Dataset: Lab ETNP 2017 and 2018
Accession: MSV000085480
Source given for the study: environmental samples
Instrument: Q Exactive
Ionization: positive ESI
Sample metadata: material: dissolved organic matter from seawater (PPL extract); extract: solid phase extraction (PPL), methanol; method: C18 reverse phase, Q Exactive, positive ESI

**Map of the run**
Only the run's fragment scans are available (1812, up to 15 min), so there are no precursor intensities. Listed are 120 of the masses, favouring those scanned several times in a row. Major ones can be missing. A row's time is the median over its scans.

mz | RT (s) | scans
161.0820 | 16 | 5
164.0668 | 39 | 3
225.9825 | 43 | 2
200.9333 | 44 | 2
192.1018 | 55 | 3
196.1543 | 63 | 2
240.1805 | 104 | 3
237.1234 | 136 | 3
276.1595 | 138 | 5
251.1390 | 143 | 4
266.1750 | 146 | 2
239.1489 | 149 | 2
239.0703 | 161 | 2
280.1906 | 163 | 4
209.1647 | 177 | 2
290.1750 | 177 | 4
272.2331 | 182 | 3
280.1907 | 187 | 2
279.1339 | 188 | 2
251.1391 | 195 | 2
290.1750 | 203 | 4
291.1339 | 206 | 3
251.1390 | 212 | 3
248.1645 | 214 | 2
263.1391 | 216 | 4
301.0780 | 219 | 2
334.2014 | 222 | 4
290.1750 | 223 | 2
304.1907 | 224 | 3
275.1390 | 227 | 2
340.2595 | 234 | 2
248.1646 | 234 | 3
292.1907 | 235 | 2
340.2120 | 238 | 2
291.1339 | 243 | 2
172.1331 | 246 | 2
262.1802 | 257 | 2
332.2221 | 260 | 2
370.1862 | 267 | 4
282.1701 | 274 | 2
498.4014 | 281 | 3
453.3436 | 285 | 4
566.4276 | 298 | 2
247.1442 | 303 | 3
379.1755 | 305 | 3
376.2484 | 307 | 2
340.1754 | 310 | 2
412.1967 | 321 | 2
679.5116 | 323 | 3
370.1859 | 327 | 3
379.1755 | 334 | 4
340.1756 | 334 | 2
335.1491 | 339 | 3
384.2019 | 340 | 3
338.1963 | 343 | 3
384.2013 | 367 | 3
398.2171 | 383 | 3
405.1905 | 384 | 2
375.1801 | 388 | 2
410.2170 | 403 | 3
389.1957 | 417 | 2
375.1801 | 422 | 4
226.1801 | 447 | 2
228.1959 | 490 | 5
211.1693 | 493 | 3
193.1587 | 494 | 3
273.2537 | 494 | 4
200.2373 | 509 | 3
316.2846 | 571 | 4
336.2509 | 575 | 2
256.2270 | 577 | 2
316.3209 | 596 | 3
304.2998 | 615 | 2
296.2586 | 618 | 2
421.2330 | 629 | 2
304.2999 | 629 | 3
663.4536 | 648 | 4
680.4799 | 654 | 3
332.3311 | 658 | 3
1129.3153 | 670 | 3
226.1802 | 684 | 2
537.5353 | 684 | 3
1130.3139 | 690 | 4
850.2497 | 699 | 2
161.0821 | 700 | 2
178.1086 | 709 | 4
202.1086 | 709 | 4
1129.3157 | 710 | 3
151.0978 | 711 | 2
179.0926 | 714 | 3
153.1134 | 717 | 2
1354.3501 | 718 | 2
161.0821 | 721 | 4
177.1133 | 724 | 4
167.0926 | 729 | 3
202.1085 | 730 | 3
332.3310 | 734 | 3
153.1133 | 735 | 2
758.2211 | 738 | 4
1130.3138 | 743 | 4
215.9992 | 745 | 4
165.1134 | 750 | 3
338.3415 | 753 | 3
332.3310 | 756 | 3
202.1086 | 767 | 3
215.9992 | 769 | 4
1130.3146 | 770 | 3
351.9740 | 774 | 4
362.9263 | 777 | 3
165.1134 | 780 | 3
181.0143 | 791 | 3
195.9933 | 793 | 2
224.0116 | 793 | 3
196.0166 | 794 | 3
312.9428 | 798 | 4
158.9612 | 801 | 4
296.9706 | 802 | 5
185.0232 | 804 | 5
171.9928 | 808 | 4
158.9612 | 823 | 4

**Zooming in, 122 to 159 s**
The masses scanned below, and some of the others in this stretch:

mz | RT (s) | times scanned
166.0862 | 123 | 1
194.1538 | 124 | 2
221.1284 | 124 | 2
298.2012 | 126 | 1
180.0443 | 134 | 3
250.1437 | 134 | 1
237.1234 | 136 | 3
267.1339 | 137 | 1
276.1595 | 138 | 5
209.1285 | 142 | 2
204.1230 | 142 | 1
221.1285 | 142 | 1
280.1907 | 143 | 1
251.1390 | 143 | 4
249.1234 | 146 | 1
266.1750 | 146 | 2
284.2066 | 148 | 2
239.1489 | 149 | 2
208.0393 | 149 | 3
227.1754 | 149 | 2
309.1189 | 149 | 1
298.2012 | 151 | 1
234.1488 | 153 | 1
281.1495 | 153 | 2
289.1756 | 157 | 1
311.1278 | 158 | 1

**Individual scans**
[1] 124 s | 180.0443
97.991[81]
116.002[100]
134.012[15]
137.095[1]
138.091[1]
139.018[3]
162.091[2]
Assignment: Reads as calcium adduct ion (CaC6H10N3O+). Confidence 0.90.

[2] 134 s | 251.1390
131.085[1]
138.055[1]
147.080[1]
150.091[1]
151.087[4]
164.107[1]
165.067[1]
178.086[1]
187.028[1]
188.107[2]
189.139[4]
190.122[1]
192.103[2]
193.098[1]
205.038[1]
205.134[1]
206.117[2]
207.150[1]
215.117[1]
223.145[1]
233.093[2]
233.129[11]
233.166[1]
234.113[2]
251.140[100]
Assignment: Ion formula C13H19N2O3+; adduct and structure open. Confidence 0.99.
Peaks:
- 251.140 C13H19N2O3+ (precursor)
- 234.113 C13H16NO3+ loss of NH3
- 233.129 C13H17N2O2+ loss of H2O
- 215.117 C13H15N2O+ loss of 2 H2O
- 207.150 C12H19N2O+ loss of CO2
- 206.117 C12H16NO2+ loss of CH3NO
- 205.134 C12H17N2O+ loss of CH2O2
- 193.098 C10H13N2O2+ loss of C3H6O
- 192.103 C11H14NO2+ loss of C2H5NO
- 190.122 C12H16NO+ loss of CH3NO2
- 189.139 C12H17N2+ loss of CH2O3
- 188.107 C12H14NO+ loss of CH5NO2
- 178.086 C10H12NO2+ loss of C3H7NO
- 164.107 C10H14NO+ loss of C3H5NO2
- 151.087 C8H11N2O+
- 150.091 C9H12NO+
- 147.080 C10H11O+
- 138.055 C7H8NO2+
- 131.085 C10H11+

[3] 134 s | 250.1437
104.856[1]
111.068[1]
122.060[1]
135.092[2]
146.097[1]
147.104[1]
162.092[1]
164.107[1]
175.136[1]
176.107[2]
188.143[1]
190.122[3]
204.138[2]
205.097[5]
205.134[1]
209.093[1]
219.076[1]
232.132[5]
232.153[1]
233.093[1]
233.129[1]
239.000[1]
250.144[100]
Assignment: Tentative composition C14H20NO3+.

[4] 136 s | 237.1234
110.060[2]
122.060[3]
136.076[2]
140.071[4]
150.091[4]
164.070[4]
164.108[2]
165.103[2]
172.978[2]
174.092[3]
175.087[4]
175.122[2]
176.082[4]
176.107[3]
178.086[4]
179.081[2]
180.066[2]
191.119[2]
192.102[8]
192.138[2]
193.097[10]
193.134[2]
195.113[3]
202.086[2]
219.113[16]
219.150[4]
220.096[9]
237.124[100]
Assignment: Ion formula C12H17N2O3+; adduct and structure open. Confidence 0.99.
Peaks:
- 237.124 C12H17N2O3+ (precursor)
- 219.113 C12H15N2O2+ loss of H2O
- 202.086 C12H12NO2+ loss of H2O + NH3
- 195.113 C10H15N2O2+ loss of C2H2O
- 193.134 C11H17N2O+ loss of CO2
- 193.097 C10H13N2O2+ loss of C2H4O
- 192.102 C11H14NO2+ loss of CH3NO
- 180.066 C9H10NO3+ loss of C3H7N
- 179.081 C9H11N2O2+ loss of C3H6O
- 178.086 C10H12NO2+ loss of C2H5NO
- 176.107 C11H14NO+ loss of CH3NO2
- 175.122 C11H15N2+ loss of CH2O3
- 175.087 C10H11N2O+ loss of C2H6O2
- 174.092 C11H12NO+ loss of CH5NO2
- 165.103 C9H13N2O+ loss of C3H4O2
- 164.108 C10H14NO+ loss of C2H3NO2
- 164.070 C9H10NO2+ loss of C3H7NO
- 150.091 C9H12NO+ loss of C3H5NO2
- 140.071 C7H10NO2+ loss of C5H7NO
- 136.076 C8H10NO+
- 122.060 C7H8NO+
- 110.060 C6H8NO+

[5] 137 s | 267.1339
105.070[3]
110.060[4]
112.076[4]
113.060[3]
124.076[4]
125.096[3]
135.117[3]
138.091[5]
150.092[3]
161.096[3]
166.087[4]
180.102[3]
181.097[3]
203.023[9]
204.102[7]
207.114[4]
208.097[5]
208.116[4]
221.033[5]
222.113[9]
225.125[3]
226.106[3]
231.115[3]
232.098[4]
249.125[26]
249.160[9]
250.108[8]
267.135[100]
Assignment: Ion formula C13H19N2O4+; adduct and structure open. This scan alone may not settle the call. Confidence 0.95.
Peaks:
- 267.135 C13H19N2O4+ (precursor)
- 250.108 C13H16NO4+ loss of NH3
- 222.113 C12H16NO3+ loss of CH3NO
- 208.097 C11H14NO3+ loss of C2H5NO
- 204.102 C12H14NO2+ loss of CH5NO2
- 181.097 C9H13N2O2+ loss of C4H6O2
- 180.102 C10H14NO2+ loss of C3H5NO2
- 166.087 C9H12NO2+
- 161.096 C11H13O+
- 150.092 C9H12NO+
- 138.091 C8H12NO+
- 135.117 C10H15+
- 125.096 C8H13O+
- 124.076 C7H10NO+
- 113.060 C6H9O2+
- 112.076 C6H10NO+
- 110.060 C6H8NO+
- 105.070 C8H9+

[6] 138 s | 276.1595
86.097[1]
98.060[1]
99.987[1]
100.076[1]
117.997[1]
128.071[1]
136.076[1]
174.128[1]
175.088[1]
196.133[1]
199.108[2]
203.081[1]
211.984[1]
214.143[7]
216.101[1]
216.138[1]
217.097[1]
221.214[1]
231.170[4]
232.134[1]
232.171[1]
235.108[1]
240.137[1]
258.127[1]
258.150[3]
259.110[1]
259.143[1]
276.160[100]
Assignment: Ion formula C16H22NO3+; adduct and structure open.

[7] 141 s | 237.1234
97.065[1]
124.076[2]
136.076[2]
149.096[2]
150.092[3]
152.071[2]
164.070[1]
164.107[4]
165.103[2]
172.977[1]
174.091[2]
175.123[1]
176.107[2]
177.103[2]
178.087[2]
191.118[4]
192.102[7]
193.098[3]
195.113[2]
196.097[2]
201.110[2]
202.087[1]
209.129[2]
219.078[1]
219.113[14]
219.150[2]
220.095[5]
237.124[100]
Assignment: Ion formula C12H17N2O3+; adduct and structure open. Confidence 0.99.
Peaks:
- 237.124 C12H17N2O3+ (precursor)
- 219.113 C12H15N2O2+ loss of H2O
- 209.129 C11H17N2O2+ loss of CO
- 202.087 C12H12NO2+ loss of H2O + NH3
- 196.097 C10H14NO3+ loss of C2H3N
- 195.113 C10H15N2O2+ loss of C2H2O
- 193.098 C10H13N2O2+ loss of C2H4O
- 192.102 C11H14NO2+ loss of CH3NO
- 191.118 C11H15N2O+ loss of CH2O2
- 178.087 C10H12NO2+ loss of C2H5NO
- 176.107 C11H14NO+ loss of CH3NO2
- 175.123 C11H15N2+ loss of CH2O3
- 174.091 C11H12NO+ loss of CH5NO2
- 165.103 C9H13N2O+ loss of C3H4O2
- 164.107 C10H14NO+ loss of C2H3NO2
- 164.070 C9H10NO2+ loss of C3H7NO
- 152.071 C8H10NO2+ loss of C4H7NO
- 150.092 C9H12NO+ loss of C3H5NO2
- 149.096 C10H13O+ loss of C2H4N2O2
- 136.076 C8H10NO+
- 124.076 C7H10NO+
- 97.065 C6H9O+

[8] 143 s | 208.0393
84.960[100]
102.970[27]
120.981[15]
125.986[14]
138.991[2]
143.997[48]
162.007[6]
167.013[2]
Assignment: Reads as calcium adduct ion (CaC7H10N3O2+). Confidence 0.80.

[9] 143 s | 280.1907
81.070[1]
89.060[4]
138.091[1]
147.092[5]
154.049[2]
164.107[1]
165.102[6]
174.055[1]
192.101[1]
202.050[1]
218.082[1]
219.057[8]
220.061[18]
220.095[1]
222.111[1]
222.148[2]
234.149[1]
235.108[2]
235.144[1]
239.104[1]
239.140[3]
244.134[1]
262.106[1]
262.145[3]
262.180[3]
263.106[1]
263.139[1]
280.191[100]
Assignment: Tentative composition C16H26NO3+. This scan alone may not settle the call.

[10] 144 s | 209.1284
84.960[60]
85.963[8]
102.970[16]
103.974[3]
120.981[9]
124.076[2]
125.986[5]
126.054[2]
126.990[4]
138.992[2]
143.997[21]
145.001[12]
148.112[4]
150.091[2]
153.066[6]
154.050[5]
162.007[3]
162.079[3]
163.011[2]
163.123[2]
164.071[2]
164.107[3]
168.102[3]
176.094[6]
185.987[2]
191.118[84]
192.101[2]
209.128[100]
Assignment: Tentative composition C11H17N2O2+.

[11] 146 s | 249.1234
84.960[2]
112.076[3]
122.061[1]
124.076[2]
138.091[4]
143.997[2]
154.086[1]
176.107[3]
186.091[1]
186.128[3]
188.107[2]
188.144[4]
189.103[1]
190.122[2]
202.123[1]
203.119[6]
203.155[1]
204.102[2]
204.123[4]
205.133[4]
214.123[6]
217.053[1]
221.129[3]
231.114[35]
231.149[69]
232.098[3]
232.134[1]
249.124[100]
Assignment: Tentative composition C13H17N2O3+.

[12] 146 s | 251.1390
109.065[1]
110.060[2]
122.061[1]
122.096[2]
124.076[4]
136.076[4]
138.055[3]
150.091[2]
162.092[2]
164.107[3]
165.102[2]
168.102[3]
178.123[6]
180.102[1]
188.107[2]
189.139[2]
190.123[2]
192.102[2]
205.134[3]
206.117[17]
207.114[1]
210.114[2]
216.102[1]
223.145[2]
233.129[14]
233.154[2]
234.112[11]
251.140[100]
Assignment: Ion formula C13H19N2O3+; adduct and structure open. Confidence 1.00.
Peaks:
- 251.140 C13H19N2O3+ (precursor)
- 234.112 C13H16NO3+ loss of NH3
- 233.129 C13H17N2O2+ loss of H2O
- 223.145 C12H19N2O2+ loss of CO
- 216.102 C13H14NO2+ loss of H2O + NH3
- 207.114 C11H15N2O2+ loss of C2H4O
- 206.117 C12H16NO2+ loss of CH3NO
- 205.134 C12H17N2O+ loss of CH2O2
- 192.102 C11H14NO2+ loss of C2H5NO
- 190.123 C12H16NO+ loss of CH3NO2
- 189.139 C12H17N2+ loss of CH2O3
- 188.107 C12H14NO+ loss of CH5NO2
- 180.102 C10H14NO2+ loss of C3H5NO
- 178.123 C11H16NO+ loss of C2H3NO2
- 168.102 C9H14NO2+ loss of C4H5NO
- 165.102 C9H13N2O+ loss of C4H6O2
- 164.107 C10H14NO+ loss of C3H5NO2
- 162.092 C10H12NO+ loss of C3H7NO2
- 150.091 C9H12NO+
- 138.055 C7H8NO2+
- 136.076 C8H10NO+
- 124.076 C7H10NO+
- 122.096 C8H12N+
- 122.061 C7H8NO+
- 110.060 C6H8NO+
- 109.065 C7H9O+

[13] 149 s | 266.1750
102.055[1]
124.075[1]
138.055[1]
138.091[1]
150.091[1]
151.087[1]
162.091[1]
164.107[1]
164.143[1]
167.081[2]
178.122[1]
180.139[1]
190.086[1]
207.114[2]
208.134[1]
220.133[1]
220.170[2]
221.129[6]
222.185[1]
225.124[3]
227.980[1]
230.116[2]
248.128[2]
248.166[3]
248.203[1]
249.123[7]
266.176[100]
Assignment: Ion formula C15H24NO3+; adduct and structure open. This scan alone may not settle the call.

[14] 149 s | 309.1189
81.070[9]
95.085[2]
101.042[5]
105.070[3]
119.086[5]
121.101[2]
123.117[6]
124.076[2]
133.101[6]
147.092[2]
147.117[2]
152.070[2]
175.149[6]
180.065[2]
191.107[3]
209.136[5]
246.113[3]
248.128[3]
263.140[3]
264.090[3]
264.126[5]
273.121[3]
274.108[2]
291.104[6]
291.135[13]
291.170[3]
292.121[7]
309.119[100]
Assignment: Low-mass fragments fit 152.070 C8H10NO2+, 147.092 C9H11N2+, 133.101 C10H13+, 124.076 C7H10NO+, 123.117 C9H15+, 105.070 C8H9+, 95.085 C7H11+, 81.070 C6H9+.

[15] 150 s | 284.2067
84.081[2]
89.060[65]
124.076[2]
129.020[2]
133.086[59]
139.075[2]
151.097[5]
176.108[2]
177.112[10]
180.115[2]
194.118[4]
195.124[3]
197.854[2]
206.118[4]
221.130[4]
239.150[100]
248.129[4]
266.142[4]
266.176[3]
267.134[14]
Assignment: Tentatively 3,6,9,12,15-Pentaoxaheptadecan-1-ol, CCOCCOCCOCCOCCOCCO (C12H26O6, [M+NH4]+). Confidence 0.53. Class: Organooxygen compounds.
Peaks:
- 239.150 C10H23O6+ loss of C2H7N
- 151.097 C6H15O4+
- 133.086 C6H13O3+
- 89.060 C4H9O2+
Ranked candidates for C12H26O6 [M+NH4]+:
- 3,6,9,12,15-Pentaoxaheptadecan-1-ol, CCOCCOCCOCCOCCOCCO (0.53)
- none of these (0.47)

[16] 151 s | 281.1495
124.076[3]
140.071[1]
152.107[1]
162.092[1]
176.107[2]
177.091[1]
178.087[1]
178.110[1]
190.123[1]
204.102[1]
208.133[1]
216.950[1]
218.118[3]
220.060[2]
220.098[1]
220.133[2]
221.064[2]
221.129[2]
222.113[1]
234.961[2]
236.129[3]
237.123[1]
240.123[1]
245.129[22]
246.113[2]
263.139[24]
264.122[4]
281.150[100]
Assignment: Tentative composition C14H21N2O4+. Confidence 0.89.
Peaks:
- 281.150 C14H21N2O4+ (precursor)
- 264.122 C14H18NO4+ loss of NH3
- 263.139 C14H19N2O3+ loss of H2O
- 246.113 C14H16NO3+ loss of H2O + NH3
- 245.129 C14H17N2O2+ loss of 2 H2O
- 240.123 C12H18NO4+ loss of C2H3N
- 237.123 C12H17N2O3+ loss of C2H4O
- 236.129 C13H18NO3+ loss of CH3NO
- 222.113 C12H16NO3+ loss of C2H5NO
- 221.129 C12H17N2O2+ loss of C2H4O2
- 220.133 C13H18NO2+ loss of CH3NO2
- 220.098 C12H14NO3+ loss of C2H7NO
- 218.118 C13H16NO2+ loss of CH5NO2
- 204.102 C12H14NO2+ loss of C2H7NO2
- 190.123 C12H16NO+ loss of C2H5NO3
- 176.107 C11H14NO+
- 162.092 C10H12NO+
- 152.107 C9H14NO+
- 140.071 C7H10NO2+
- 124.076 C7H10NO+

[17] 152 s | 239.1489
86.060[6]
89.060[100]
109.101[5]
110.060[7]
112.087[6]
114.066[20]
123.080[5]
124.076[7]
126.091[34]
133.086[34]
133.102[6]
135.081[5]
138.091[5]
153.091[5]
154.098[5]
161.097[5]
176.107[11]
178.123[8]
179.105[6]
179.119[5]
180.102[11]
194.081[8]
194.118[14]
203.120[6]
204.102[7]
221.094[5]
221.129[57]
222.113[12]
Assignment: Low-mass fragments fit 154.098 C7H12N3O+, 138.091 C8H12NO+, 133.086 C6H13O3+, 126.091 C7H12NO+, 124.076 C7H10NO+, 114.066 C4H8N3O+, 112.087 C5H10N3+, 110.060 C6H8NO+, 89.060 C4H9O2+, 86.060 C4H8NO+. Often a marker: 133.086 (polyethylene glycol unit), 89.060 (polyethylene glycol unit); isomers are possible.

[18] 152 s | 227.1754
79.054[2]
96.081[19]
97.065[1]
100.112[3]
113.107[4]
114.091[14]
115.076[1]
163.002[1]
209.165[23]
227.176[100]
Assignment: Ion formula C12H23N2O2+; adduct and structure open. Confidence 0.99.
Peaks:
- 227.176 C12H23N2O2+ (precursor)
- 209.165 C12H21N2O+ loss of H2O
- 114.091 C6H12NO+
- 113.107 C6H13N2+
- 100.112 C6H14N+
- 96.081 C6H10N+
- 79.054 C6H7+

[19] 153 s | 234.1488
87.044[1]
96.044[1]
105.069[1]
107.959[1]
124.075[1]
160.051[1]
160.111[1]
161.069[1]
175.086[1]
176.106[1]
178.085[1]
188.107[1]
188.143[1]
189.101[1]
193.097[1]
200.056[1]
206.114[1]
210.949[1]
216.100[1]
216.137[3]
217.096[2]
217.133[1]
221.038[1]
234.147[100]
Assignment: Tentative composition C14H20NO2+.

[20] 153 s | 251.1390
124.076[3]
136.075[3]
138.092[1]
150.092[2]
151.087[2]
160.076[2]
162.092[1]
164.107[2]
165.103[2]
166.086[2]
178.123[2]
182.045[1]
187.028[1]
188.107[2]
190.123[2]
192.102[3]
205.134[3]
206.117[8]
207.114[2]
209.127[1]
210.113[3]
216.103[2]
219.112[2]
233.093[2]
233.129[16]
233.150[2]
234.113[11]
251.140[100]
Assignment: Ion formula C13H19N2O3+; adduct and structure open. Confidence 1.00.
Peaks:
- 251.140 C13H19N2O3+ (precursor)
- 234.113 C13H16NO3+ loss of NH3
- 233.129 C13H17N2O2+ loss of H2O
- 219.112 C12H15N2O2+ loss of CH4O
- 216.103 C13H14NO2+ loss of H2O + NH3
- 210.113 C11H16NO3+ loss of C2H3N
- 207.114 C11H15N2O2+ loss of C2H4O
- 206.117 C12H16NO2+ loss of CH3NO
- 205.134 C12H17N2O+ loss of CH2O2
- 192.102 C11H14NO2+ loss of C2H5NO
- 190.123 C12H16NO+ loss of CH3NO2
- 188.107 C12H14NO+ loss of CH5NO2
- 178.123 C11H16NO+ loss of C2H3NO2
- 166.086 C9H12NO2+ loss of C4H7NO
- 165.103 C9H13N2O+ loss of C4H6O2
- 164.107 C10H14NO+ loss of C3H5NO2
- 162.092 C10H12NO+ loss of C3H7NO2
- 160.076 C10H10NO+ loss of C3H9NO2
- 151.087 C8H11N2O+
- 138.092 C8H12NO+
- 136.075 C8H10NO+
- 124.076 C7H10NO+

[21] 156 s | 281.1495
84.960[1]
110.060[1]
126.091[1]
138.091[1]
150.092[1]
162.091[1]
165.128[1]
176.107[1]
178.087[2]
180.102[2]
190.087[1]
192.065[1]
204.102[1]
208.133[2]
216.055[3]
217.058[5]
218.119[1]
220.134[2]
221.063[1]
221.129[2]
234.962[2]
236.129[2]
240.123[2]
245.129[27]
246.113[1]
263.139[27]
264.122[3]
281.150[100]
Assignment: Ion formula C14H21N2O4+; adduct and structure open. Confidence 0.97.
Peaks:
- 281.150 C14H21N2O4+ (precursor)
- 263.139 C14H19N2O3+ loss of H2O
- 246.113 C14H16NO3+ loss of H2O + NH3
- 245.129 C14H17N2O2+ loss of 2 H2O
- 240.123 C12H18NO4+ loss of C2H3N
- 236.129 C13H18NO3+ loss of CH3NO
- 221.129 C12H17N2O2+ loss of C2H4O2
- 220.134 C13H18NO2+ loss of CH3NO2
- 208.133 C12H18NO2+ loss of C2H3NO2
- 204.102 C12H14NO2+ loss of C2H7NO2
- 180.102 C10H14NO2+
- 178.087 C10H12NO2+
- 176.107 C11H14NO+
- 162.091 C10H12NO+
- 110.060 C6H8NO+
Ranked candidates for C14H20N2O4 [M+H]+:
- 1,6-bis(5-oxopyrrolidin-2-yl)hexane-1,6-dione, O=C1CCC(C(=O)CCCCC(=O)C2CCC(=O)N2)N1 (0.17)
- 1,2-bis(7-oxoazepan-2-yl)ethane-1,2-dione, O=C1CCCCC(C(=O)C(=O)C2CCCCC(=O)N2)N1 (0.13)
- CC1CC(CCC2CC(C)C(=O)NC2=O)C(=O)NC1=O (0.11)
- none of these (0.59)

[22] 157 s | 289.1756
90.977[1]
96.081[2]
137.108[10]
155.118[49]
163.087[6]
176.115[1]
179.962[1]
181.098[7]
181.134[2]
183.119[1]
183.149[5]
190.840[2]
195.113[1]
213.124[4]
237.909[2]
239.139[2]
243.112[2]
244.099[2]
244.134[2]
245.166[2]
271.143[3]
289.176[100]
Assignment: Tentative composition C13H25N2O5+. Another ion of the same compound would help confirm this. Confidence 0.60.
Peaks:
- 289.176 C13H25N2O5+ (precursor)
- 213.124 C10H17N2O3+ loss of C3H8O2
- 183.149 C10H19N2O+
- 155.118 C8H15N2O+
- 137.108 C8H13N2+

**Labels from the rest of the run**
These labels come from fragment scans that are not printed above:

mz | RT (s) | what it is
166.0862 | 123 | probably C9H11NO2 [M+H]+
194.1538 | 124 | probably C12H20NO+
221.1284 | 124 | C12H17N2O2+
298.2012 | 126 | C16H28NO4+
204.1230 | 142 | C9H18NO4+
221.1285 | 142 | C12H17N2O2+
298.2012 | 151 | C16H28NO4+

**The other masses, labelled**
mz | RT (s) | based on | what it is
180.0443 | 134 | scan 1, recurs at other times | probably a calcium adduct ion (perhaps background, or a peak's tail)
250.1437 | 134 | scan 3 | tentatively C14H20NO3+
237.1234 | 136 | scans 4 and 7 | C12H17N2O3+
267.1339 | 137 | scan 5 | probably C13H19N2O4+
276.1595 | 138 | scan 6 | probably C16H22NO3+
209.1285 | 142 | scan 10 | tentatively C11H17N2O2+
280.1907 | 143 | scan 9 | tentatively C16H26NO3+
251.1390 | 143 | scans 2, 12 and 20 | C13H19N2O3+
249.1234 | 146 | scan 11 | tentatively C13H17N2O3+
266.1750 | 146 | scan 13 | probably C15H24NO3+
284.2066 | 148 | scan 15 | tentatively 3,6,9,12,15-Pentaoxaheptadecan-1-ol, C12H26O6 [M+NH4]+, usually a lab contaminant
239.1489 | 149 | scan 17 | unknown
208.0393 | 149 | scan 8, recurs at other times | probably a calcium adduct ion (perhaps background, or a peak's tail)
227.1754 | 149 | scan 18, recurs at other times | C12H23N2O2+ (perhaps background, or a peak's tail)
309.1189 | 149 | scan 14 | unknown
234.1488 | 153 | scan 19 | tentatively C14H20NO2+
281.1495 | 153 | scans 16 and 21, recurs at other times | tentatively C14H21N2O4+ (perhaps background, or a peak's tail)
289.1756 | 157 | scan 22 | tentatively C13H25N2O5+
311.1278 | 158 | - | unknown